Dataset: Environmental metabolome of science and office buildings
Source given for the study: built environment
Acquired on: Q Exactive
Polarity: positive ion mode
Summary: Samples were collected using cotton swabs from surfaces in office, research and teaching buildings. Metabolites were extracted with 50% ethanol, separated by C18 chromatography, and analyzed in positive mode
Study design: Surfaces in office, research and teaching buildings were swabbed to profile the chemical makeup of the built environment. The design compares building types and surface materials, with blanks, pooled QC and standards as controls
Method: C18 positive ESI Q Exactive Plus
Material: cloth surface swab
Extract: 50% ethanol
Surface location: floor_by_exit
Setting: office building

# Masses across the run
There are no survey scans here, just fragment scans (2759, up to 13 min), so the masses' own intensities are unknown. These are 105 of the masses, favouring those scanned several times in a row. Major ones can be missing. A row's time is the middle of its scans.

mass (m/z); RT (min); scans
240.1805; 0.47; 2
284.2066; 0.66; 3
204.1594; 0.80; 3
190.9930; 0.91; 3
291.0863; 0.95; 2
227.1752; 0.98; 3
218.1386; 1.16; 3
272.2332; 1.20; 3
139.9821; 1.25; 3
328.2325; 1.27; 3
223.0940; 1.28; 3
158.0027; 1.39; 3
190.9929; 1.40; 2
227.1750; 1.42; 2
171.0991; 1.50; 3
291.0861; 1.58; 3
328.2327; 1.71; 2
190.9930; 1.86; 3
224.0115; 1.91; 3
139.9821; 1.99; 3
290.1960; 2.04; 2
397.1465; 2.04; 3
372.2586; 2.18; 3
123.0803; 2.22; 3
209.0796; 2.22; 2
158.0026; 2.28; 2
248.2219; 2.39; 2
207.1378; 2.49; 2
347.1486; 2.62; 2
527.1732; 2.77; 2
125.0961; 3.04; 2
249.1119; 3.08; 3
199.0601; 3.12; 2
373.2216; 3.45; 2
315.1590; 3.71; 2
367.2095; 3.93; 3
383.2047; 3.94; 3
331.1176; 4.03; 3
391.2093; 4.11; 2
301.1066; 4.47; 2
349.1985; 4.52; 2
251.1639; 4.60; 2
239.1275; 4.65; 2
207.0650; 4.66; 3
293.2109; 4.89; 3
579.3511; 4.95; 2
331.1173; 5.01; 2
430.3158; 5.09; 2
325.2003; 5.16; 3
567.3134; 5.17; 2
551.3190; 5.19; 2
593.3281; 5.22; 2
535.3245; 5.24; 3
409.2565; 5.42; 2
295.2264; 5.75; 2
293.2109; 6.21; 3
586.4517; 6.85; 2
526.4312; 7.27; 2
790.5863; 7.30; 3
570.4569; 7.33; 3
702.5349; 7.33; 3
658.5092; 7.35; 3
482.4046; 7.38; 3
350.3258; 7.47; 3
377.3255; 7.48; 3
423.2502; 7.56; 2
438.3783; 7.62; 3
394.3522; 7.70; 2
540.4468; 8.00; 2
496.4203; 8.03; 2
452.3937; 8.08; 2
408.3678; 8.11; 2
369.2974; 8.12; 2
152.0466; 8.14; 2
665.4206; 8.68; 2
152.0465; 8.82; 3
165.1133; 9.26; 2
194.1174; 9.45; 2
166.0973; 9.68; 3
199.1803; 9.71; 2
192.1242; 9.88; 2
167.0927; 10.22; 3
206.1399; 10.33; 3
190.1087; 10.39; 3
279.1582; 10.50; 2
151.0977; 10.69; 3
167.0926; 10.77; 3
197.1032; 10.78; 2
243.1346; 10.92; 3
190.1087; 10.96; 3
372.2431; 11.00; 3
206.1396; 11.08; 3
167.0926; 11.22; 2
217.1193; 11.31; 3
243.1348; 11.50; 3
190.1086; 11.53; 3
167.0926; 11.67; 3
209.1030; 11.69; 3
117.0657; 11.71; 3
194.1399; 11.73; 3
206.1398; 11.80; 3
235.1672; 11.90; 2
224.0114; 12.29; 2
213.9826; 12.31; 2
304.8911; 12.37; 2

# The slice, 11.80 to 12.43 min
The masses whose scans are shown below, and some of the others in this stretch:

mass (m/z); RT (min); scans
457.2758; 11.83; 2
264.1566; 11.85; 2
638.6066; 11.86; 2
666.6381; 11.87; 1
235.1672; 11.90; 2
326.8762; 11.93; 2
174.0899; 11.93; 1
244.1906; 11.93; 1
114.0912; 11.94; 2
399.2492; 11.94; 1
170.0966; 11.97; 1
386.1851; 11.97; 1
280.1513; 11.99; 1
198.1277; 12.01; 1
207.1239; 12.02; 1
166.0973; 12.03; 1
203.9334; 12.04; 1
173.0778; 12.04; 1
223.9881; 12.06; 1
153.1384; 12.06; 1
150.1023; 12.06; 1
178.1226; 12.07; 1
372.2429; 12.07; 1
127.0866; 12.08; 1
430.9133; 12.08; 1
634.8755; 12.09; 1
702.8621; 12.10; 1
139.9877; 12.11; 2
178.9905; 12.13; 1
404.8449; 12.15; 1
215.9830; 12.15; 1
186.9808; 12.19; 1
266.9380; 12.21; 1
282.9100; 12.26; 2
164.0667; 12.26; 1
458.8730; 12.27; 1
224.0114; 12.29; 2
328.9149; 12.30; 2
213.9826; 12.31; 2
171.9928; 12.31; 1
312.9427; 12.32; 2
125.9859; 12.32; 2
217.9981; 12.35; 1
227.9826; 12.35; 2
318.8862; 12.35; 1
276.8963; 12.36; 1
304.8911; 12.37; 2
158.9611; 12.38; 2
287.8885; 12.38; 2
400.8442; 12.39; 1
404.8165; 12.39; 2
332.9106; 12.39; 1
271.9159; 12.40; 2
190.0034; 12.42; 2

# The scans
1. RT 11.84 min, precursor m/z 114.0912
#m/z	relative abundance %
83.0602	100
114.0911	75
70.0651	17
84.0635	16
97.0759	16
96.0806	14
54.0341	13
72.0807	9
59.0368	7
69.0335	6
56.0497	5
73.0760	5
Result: C6H12NO+; most likely C6H11NO as [M+H]+. No structure assigned.

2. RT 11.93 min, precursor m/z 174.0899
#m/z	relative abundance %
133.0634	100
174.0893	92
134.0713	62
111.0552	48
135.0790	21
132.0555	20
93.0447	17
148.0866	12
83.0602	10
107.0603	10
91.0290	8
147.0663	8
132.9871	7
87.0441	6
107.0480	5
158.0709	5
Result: Low-mass fragments fit 147.0663 C7H7N4+, 134.0713 C7H8N3+, 132.0555 C7H6N3+, 107.0603 C6H7N2+. Formula: undetermined. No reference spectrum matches.

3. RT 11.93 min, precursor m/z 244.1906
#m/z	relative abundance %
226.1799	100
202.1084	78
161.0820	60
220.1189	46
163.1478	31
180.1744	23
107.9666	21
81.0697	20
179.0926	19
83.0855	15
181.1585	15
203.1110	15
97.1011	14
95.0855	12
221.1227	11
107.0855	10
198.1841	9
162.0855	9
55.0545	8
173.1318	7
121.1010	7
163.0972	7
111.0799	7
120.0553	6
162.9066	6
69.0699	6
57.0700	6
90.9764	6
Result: C13H26NO3+; most likely C13H25NO3 as [M+H]+. No structure assigned.

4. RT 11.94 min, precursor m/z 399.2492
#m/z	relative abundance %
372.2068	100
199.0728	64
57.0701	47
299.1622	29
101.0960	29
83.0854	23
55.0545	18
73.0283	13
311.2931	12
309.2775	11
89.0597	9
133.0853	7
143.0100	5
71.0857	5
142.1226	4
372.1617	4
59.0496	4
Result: Best structure, with high confidence: Tri(butoxyethyl)phosphate, CCCCOCCOP(=O)(OCCOCCCC)OCCOCCCC (C18H39O7P, [M+H]+). Class: Organic phosphoric acids and derivatives.
Chance of each structure for C18H39O7P [M+H]+: Tri(butoxyethyl)phosphate, CCCCOCCOP(=O)(OCCOCCCC)OCCOCCCC, p=0.93 | other, p=0.07
Annotated peaks: 299.1622: C12H28O6P+ | 199.0728: C6H16O5P+ | 143.0100: C2H8O5P+ | 133.0853: C6H13O3+ | 101.0960: C6H13O+ | 89.0597: C4H9O2+ | 83.0854: C6H11+ | 73.0283: C3H5O2+ | 71.0857: C5H11+ | 59.0496: C3H7O+ | 57.0701: C4H9+ | 55.0545: C4H7+

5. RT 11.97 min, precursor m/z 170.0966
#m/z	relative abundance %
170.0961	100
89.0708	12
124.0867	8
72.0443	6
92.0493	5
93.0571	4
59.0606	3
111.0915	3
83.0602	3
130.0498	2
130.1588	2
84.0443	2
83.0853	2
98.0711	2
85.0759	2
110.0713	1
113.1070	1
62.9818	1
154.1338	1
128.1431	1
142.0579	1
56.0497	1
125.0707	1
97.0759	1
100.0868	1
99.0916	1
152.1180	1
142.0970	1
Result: Tentative composition C12H12N+.

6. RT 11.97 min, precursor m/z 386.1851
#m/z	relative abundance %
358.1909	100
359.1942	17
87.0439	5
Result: Precursor loses CO to 358.1909. Candidate ion formulas, none certain: C15H34NO6P2+, score 0.14. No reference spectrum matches.

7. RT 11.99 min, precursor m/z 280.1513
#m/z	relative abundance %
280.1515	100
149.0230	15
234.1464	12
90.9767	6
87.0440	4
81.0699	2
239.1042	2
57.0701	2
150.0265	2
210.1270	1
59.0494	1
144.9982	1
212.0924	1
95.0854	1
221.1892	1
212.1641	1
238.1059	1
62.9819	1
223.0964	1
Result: Precursor loses CH2O2 to 234.1464. Low-mass fragments fit 95.0854 C7H11+, 87.0440 C4H7O2+, 81.0699 C6H9+, 59.0494 C3H7O+, 57.0701 C4H9+. Formula: undetermined. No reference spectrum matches.

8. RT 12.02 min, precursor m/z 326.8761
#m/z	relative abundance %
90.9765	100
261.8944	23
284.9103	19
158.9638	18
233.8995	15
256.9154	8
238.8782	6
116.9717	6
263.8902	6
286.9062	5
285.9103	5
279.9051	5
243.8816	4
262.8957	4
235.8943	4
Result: Likely inorganic or metal-containing ion.

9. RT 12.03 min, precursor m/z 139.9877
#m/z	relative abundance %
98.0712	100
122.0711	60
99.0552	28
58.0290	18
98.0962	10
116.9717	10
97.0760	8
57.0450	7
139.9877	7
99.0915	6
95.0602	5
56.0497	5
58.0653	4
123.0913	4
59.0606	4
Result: Formula: undetermined. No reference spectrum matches.

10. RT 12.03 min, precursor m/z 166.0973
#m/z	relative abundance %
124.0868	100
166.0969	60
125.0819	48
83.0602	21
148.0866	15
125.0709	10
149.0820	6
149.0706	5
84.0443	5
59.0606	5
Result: C8H12N3O+; most likely C8H11N3O as [M+H]+. No structure assigned.
Chance of each structure for C8H11N3O [M+H]+: N-(2,5-dimethylpyrimidin-4-yl)acetamide, CC(=O)Nc1nc(C)ncc1C (in silico), p=0.09 | CC(=O)Nc1cnc(C)nc1C (in silico), p=0.04 | CC(=O)Nc1nc(C)cnc1C (in silico), p=0.04 | other, p=0.83
Annotated peaks: 166.0969: C8H12N3O+ precursor | 149.0706: C8H9N2O+ | 148.0866: C8H10N3+ | 125.0709: C6H9N2O+ | 124.0868: C6H10N3+ | 84.0443: C4H6NO+ | 83.0602: C4H7N2+ | 59.0606: C2H7N2+

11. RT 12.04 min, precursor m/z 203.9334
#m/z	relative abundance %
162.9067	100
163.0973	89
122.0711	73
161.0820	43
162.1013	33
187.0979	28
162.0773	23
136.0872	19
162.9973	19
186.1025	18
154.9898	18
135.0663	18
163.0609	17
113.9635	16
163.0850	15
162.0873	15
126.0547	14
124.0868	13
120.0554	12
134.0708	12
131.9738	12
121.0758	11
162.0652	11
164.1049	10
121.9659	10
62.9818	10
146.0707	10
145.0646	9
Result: Formula: undetermined. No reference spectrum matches.

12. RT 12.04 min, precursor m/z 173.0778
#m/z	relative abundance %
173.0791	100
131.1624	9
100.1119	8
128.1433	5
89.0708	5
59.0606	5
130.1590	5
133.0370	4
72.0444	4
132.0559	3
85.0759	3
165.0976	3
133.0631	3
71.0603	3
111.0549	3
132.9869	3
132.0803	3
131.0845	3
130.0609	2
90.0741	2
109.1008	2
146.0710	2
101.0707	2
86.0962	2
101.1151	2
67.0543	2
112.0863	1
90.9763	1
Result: Low-mass fragments fit 112.0863 C5H10N3+, 111.0549 C5H7N2O+, 101.0707 C4H9N2O+, 71.0603 C3H7N2+. Formula: undetermined. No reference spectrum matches.

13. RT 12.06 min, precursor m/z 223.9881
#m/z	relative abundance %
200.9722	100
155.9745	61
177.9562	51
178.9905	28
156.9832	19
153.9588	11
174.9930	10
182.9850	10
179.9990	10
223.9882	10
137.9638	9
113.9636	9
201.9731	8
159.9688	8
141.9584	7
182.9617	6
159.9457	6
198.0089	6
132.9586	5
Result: Likely inorganic or metal-containing ion.

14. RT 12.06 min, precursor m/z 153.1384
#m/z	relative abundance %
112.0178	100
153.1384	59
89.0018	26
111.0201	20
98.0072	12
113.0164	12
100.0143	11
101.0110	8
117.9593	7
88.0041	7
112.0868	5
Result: The ion is C9H17N2+. A better scan would help confirm this. Much of the strong signal is not assigned to this ion.

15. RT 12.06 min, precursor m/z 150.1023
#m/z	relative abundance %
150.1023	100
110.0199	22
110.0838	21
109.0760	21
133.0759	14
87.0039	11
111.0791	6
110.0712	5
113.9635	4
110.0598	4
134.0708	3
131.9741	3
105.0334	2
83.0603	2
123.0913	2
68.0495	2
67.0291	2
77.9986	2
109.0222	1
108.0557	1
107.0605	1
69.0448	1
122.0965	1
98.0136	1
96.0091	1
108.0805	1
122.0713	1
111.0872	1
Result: Tentative composition C8H12N3+.
Annotated peaks: 150.1023: C8H12N3+ precursor | 134.0708: C7H8N3+ | 133.0759: C8H9N2+ | 123.0913: C7H11N2+ | 122.0713: C6H8N3+ | 110.0712: C5H8N3+ | 109.0760: C6H9N2+ | 108.0805: C7H10N+ | 108.0557: C5H6N3+ | 107.0605: C6H7N2+ | 83.0603: C4H7N2+ | 69.0448: C3H5N2+ | 68.0495: C4H6N+ | 67.0291: C3H3N2+

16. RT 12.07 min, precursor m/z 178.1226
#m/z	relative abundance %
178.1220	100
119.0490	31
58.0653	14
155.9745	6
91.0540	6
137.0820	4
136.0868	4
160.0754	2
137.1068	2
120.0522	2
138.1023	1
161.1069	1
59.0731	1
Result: C11H16NO+; most likely C11H16NO as [M]+. No structure assigned.
Chance of each structure for C11H16NO [M]+: trimethyl(phenacyl)azanium, C[N+](C)(C)CC(=O)c1ccccc1, p=0.15 | (2-formylphenyl)methyl-trimethylazanium, C[N+](C)(C)Cc1ccccc1C=O, p=0.13 | (4-formylphenyl)methyl-trimethylazanium, C[N+](C)(C)Cc1ccc(C=O)cc1, p=0.04 | other, p=0.68
Annotated peaks: 178.1220: C11H16NO+ precursor | 119.0490: C8H7O+ | 91.0540: C7H7+ | 58.0653: C3H8N+

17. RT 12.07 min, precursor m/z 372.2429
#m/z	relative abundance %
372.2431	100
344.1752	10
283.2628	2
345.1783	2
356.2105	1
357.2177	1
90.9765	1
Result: Tentative composition C25H30N3+. A better scan would help confirm this.

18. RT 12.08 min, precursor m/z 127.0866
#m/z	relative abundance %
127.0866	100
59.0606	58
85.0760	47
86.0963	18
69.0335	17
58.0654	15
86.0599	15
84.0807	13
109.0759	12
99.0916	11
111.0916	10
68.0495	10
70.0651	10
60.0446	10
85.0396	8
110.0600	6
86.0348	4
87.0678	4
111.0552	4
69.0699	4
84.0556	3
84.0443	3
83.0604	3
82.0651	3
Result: C6H11N2O+; most likely C6H10N2O as [M+H]+. No structure assigned.
Chance of each structure for C6H10N2O [M+H]+: 2,4-dimethyl-4,5-dihydro-1H-pyrimidin-6-one, CC1=NC(C)CC(=O)N1, p=0.45 | 2-methyl-1,4,5,6-tetrahydro-1,3-diazepin-7-one, CC1=NCCCC(=O)N1, p=0.06 | other, p=0.49
Annotated peaks: 127.0866: C6H11N2O+ precursor | 111.0552: C5H7N2O+ | 110.0600: C6H8NO+ | 109.0759: C6H9N2+ | 99.0916: C5H11N2+ | 86.0599: C4H8NO+ | 85.0760: C4H9N2+ | 85.0396: C3H5N2O+ | 84.0807: C5H10N+ | 84.0443: C4H6NO+ | 83.0604: C4H7N2+ | 82.0651: C5H8N+ | 70.0651: C4H8N+ | 69.0699: C5H9+ | 69.0335: C4H5O+ | 68.0495: C4H6N+ | 60.0446: C2H6NO+ | 59.0606: C2H7N2+ | 58.0654: C3H8N+

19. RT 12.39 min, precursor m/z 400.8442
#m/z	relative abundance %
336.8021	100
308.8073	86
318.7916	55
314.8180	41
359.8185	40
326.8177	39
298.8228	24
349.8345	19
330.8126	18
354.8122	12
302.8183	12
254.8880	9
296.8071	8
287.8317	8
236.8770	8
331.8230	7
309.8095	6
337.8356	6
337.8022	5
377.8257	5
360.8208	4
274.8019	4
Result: Likely inorganic or metal-containing ion.

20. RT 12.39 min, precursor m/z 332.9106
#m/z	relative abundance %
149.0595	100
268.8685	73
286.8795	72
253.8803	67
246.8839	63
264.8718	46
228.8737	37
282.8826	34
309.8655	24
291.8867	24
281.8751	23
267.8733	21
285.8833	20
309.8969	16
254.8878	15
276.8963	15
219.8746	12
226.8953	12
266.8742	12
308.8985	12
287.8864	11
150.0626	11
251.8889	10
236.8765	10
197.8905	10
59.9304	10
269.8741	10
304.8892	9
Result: Likely inorganic or metal-containing ion.

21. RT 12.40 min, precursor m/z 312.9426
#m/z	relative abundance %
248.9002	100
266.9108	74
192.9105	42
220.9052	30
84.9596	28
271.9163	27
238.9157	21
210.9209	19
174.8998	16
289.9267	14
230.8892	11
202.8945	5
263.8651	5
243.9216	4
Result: Likely inorganic or metal-containing ion.

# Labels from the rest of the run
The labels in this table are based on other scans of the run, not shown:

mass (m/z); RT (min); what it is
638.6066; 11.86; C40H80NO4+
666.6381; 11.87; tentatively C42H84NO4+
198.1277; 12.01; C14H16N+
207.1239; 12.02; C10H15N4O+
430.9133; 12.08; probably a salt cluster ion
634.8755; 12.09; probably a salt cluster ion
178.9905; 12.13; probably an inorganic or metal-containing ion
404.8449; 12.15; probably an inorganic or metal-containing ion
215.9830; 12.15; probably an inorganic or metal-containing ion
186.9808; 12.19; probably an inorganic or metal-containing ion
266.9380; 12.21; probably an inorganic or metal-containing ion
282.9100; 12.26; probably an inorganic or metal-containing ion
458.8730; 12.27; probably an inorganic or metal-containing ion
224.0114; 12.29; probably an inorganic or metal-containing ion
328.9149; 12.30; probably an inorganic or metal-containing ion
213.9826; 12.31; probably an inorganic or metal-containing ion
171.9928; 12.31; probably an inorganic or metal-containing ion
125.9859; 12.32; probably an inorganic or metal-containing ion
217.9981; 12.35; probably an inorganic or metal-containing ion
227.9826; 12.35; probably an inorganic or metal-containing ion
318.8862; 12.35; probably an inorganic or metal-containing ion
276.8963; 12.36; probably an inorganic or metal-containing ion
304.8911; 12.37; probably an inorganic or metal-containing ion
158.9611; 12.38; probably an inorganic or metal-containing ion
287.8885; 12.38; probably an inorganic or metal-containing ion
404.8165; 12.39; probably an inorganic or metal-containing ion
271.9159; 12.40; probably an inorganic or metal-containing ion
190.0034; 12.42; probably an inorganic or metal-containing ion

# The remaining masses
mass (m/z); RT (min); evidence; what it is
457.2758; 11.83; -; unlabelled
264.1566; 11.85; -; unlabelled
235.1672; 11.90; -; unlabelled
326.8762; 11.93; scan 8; probably an inorganic or metal-containing ion
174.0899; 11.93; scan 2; unlabelled
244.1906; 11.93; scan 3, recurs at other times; probably C13H25NO3 [M+H]+ (perhaps background, or a peak's tail)
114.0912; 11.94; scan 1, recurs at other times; probably C6H11NO [M+H]+ (perhaps background, or a peak's tail)
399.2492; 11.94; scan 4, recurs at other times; Tri(butoxyethyl)phosphate, C18H39O7P [M+H]+, usually a lab contaminant (perhaps background, or a peak's tail)
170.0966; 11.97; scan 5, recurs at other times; tentatively C12H12N+ (perhaps background, or a peak's tail)
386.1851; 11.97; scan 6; unlabelled
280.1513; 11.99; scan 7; unlabelled
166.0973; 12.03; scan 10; probably C8H11N3O [M+H]+
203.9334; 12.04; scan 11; unlabelled
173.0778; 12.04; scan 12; unlabelled
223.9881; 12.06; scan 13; probably an inorganic or metal-containing ion
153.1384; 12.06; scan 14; probably C9H17N2+ (the spectrum may be mixed)
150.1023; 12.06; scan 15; tentatively C8H12N3+
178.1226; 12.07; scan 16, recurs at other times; probably C11H16NO [M]+ (perhaps background, or a peak's tail)
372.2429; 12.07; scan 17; tentatively C25H30N3+
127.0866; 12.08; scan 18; probably C6H10N2O [M+H]+
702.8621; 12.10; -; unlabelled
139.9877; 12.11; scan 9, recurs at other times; unlabelled (perhaps background, or a peak's tail)
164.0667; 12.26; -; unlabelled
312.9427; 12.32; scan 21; probably an inorganic or metal-containing ion
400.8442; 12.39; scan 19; probably an inorganic or metal-containing ion
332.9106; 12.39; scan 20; probably an inorganic or metal-containing ion